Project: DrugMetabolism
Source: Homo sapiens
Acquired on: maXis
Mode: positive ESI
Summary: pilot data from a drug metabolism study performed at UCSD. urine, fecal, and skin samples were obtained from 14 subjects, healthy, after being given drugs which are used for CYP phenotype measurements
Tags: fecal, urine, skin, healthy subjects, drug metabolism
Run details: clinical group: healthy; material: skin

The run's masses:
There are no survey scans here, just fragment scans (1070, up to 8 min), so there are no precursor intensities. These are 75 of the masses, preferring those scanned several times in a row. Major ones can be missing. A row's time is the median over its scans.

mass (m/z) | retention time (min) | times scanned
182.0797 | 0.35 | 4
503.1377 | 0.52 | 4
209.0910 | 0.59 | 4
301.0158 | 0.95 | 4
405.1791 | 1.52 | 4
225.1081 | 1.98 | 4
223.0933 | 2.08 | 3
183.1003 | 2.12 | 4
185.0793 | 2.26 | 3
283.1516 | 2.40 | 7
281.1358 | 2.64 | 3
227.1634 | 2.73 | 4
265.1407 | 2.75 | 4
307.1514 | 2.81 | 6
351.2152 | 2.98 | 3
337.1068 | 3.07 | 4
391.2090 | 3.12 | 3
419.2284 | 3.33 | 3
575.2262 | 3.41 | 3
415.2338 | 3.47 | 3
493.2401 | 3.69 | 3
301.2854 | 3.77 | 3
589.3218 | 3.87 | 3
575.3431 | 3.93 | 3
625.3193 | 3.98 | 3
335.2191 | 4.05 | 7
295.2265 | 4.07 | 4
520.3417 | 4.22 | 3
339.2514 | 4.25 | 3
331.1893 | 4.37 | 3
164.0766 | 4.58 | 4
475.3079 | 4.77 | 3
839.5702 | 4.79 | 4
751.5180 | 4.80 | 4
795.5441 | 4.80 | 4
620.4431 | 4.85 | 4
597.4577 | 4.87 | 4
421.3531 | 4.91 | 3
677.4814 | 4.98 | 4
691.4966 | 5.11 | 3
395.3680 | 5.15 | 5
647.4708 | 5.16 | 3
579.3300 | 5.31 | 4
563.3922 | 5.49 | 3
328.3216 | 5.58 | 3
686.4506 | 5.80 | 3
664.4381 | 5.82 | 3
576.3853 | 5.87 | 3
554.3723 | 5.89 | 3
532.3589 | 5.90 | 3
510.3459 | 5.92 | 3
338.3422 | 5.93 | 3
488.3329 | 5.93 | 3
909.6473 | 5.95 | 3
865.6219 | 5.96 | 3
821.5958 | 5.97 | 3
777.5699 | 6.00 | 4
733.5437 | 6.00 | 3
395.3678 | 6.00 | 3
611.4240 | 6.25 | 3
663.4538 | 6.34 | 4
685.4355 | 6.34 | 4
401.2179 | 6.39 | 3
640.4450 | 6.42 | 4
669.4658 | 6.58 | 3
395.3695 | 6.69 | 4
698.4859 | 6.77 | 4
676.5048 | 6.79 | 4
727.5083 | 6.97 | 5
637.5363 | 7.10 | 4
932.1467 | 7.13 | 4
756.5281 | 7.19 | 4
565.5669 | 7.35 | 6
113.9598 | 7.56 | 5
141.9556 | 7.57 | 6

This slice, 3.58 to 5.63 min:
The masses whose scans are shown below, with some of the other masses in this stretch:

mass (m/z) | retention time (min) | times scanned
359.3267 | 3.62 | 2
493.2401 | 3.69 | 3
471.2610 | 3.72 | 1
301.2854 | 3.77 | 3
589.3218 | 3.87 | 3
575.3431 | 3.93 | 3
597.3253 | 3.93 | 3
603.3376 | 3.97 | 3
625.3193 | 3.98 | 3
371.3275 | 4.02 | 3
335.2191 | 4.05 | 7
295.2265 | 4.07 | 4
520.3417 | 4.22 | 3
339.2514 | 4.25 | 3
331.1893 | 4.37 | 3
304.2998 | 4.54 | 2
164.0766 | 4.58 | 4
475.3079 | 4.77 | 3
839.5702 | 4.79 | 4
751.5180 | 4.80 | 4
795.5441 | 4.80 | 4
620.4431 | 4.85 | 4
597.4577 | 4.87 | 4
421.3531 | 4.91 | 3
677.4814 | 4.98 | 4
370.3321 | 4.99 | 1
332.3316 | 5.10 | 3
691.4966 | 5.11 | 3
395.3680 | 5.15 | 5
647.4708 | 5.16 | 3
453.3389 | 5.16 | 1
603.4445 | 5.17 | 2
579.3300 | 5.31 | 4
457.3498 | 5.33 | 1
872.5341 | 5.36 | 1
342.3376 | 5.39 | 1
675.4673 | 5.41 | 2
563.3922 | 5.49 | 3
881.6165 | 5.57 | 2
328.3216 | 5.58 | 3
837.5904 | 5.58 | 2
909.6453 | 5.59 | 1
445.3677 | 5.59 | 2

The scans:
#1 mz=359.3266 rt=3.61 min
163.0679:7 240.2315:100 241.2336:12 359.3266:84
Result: [M]+ of C20H43N2O3; a weak lead is CCCCCCCCCCCC(=O)NCCC[N+](C)(C)CC(O)CO or something close to it. This scan alone may not settle the call. (p = 0.69).
Peak formulas, by exact mass:
m/z 359.3266 C20H43N2O3+ (precursor)
m/z 240.2315 C15H30NO+ (C5H13NO2 lost)

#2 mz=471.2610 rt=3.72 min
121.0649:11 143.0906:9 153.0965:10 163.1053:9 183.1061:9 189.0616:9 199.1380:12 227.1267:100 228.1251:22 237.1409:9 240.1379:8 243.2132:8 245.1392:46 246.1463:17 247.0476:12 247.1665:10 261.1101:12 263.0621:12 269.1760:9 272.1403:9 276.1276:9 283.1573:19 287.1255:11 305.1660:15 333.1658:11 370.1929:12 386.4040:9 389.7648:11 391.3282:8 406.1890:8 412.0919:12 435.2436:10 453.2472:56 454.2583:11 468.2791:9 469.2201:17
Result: Losses from the precursor: H2O to 453.2472. Fragments with one fitting formula: 163.1053 C6H15N2O3+. Candidate ion formulas, none certain: C25H35N4O5+, score 0.18.

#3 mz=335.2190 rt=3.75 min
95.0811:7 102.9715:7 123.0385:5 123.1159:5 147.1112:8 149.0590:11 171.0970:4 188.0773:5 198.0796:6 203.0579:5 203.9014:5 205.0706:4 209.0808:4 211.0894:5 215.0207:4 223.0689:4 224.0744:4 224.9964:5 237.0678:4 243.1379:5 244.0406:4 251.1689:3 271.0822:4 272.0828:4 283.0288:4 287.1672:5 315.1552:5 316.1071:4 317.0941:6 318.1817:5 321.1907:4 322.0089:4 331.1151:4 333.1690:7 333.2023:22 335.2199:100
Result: Best ion formula, uncertain: C20H31O4+. This scan alone may not settle the call.

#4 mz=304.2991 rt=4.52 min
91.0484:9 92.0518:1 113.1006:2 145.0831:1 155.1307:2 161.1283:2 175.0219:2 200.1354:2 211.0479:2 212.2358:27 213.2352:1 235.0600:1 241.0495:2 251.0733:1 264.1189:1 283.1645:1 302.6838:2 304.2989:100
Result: Composition C21H38N+; not identified further. This scan alone may not settle the call. (p = 0.98).
Peak formulas, by exact mass:
m/z 304.2989 C21H38N+ (precursor)
m/z 212.2358 C14H30N+ (C7H8 lost)

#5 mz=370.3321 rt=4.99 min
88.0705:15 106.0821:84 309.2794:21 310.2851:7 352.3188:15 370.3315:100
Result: Composition C22H44NO3+; not identified further. This scan alone may not settle the call.

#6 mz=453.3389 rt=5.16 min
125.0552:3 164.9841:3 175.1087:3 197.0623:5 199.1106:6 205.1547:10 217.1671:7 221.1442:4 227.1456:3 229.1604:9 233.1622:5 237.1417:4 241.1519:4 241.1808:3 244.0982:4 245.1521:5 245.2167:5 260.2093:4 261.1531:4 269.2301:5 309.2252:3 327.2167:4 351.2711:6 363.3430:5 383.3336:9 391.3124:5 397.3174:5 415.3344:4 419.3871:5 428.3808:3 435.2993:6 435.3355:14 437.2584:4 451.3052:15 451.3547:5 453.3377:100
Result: Best ion formula, uncertain: C30H45O3+. This scan alone may not settle the call.

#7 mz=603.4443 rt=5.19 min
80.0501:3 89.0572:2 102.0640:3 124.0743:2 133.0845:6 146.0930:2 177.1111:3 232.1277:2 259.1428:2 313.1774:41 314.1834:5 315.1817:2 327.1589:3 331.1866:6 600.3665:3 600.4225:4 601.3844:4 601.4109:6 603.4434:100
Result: Fragments with one fitting formula: 102.0640 C3H8N3O+, 80.0501 C5H6N+.

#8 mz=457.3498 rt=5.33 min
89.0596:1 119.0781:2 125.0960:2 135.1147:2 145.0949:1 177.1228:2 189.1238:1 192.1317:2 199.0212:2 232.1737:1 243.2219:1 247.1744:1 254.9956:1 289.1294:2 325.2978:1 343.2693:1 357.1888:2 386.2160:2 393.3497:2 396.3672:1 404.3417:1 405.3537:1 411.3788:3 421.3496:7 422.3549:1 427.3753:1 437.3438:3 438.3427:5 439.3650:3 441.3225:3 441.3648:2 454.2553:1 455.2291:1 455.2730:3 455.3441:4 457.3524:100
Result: Losses from the precursor: HF to 437.3438. Fragments with one fitting formula: 145.0949 C6H13N2O2+, 89.0596 C4H9O2+.

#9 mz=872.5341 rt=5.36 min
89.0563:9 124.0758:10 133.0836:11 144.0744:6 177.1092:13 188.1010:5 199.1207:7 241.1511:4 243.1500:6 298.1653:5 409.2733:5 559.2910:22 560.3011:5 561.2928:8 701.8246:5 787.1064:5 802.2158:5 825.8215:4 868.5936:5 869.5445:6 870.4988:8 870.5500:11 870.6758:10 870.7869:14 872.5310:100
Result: Best ion formula, uncertain: C38H82NO20+. This scan alone may not settle the call.

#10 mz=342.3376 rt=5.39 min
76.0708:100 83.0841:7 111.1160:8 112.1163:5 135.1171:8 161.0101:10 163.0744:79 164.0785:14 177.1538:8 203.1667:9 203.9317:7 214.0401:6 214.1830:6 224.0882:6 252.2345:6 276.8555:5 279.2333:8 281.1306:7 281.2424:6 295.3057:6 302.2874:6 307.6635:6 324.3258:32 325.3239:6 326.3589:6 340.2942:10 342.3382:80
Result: Likely formula C21H43NO2 ([M+H]+, ion C21H44NO2+).

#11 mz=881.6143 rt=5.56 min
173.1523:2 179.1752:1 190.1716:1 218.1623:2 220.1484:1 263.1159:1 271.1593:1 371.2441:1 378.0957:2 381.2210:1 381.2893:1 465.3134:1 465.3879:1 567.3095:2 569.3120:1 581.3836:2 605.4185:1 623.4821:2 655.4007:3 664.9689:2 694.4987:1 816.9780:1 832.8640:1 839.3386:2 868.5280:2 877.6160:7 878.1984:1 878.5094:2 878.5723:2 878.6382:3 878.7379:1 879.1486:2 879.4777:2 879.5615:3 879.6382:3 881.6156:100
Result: Best ion formula, uncertain: C44H90NaO15+. Another ion of the same compound would help confirm this.

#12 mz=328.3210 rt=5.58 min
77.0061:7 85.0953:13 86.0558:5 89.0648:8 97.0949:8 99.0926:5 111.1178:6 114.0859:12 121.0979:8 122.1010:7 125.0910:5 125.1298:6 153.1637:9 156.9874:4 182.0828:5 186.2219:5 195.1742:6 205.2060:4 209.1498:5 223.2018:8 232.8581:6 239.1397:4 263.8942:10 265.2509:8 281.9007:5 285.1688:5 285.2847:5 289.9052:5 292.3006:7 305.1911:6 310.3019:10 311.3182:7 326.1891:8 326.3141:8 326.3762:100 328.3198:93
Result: Best ion formula, uncertain: C20H42NO2+.

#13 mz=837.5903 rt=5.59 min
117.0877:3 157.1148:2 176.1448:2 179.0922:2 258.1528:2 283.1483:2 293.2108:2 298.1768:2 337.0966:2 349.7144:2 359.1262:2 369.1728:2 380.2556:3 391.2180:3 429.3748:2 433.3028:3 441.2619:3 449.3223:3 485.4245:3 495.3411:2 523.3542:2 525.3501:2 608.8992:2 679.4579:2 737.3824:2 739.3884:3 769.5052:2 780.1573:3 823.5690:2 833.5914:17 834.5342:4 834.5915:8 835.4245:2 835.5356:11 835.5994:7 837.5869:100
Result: Best ion formula, uncertain: C42H86NaO14+. Another ion of the same compound would help confirm this.

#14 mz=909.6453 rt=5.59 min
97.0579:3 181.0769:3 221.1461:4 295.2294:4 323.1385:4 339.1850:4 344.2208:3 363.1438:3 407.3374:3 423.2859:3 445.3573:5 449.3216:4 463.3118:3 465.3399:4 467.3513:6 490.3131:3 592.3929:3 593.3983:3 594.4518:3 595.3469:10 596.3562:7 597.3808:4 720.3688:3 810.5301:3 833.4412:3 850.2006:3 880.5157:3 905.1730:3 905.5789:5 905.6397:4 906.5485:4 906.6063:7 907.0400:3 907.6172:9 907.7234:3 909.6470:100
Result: Best ion formula, uncertain: C46H94NaO15+. Another ion of the same compound would help confirm this.

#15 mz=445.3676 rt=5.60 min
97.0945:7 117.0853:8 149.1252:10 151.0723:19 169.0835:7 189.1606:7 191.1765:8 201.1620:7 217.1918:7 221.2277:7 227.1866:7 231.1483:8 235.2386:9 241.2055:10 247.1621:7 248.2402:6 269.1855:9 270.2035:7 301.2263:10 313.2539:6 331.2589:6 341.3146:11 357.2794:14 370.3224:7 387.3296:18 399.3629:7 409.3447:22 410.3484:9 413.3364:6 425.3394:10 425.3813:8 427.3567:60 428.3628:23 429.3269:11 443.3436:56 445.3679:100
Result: Best ion formula, uncertain: C29H49O3+.

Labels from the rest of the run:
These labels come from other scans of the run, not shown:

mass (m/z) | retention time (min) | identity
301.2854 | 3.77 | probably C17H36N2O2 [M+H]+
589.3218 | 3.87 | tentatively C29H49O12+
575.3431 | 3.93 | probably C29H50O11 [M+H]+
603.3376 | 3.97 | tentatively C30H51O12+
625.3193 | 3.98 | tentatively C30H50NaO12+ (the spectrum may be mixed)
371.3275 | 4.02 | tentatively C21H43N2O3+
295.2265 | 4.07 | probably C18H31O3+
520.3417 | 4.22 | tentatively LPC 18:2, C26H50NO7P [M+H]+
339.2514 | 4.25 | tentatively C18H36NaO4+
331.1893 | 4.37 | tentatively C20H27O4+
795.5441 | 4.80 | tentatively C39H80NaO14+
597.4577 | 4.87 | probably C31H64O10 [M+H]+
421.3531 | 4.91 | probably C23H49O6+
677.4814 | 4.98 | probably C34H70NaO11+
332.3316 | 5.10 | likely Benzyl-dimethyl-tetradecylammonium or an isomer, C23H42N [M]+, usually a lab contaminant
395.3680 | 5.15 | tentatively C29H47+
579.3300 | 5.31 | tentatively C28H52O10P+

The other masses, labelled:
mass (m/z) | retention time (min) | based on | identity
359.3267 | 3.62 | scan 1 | tentatively CCCCCCCCCCCC(=O)NCCC[N+](C)(C)CC(O)CO or an isomer, C20H43N2O3 [M]+, usually a lab contaminant
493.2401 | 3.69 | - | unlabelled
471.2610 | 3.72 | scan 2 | unlabelled
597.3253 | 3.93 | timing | probably [M+Na]+ of the molecule that gives 575.3431 (C29H50O11)
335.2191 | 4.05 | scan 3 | tentatively C20H31O4+
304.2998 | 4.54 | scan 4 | probably C21H38N+
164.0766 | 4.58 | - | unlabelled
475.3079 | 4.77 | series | probably a PEG-type polymer or detergent, one of a series 44.026 Da apart in neutral mass
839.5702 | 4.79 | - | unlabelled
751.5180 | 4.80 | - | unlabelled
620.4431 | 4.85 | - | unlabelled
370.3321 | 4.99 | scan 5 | probably C22H44NO3+
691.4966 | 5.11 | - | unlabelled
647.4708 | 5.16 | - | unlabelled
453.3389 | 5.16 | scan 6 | tentatively C30H45O3+
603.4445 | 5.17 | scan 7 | unlabelled
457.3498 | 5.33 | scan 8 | unlabelled
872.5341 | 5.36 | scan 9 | tentatively C38H82NO20+
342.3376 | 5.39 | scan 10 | probably C21H43NO2 [M+H]+
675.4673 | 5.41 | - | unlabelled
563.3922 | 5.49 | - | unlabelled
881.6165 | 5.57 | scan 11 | tentatively C44H90NaO15+, in a PEG-type series, so probably a contaminant
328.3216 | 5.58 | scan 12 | tentatively C20H42NO2+
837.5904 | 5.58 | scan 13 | tentatively C42H86NaO14+, in a PEG-type series, so probably a contaminant
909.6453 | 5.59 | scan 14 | tentatively C46H94NaO15+
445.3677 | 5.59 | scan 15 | tentatively C29H49O3+

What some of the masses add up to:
- At 3.93 min, 2 masses probably come from one molecule, C29H50O11: 575.3431 [M+H]+ and 597.3253 [M+Na]+.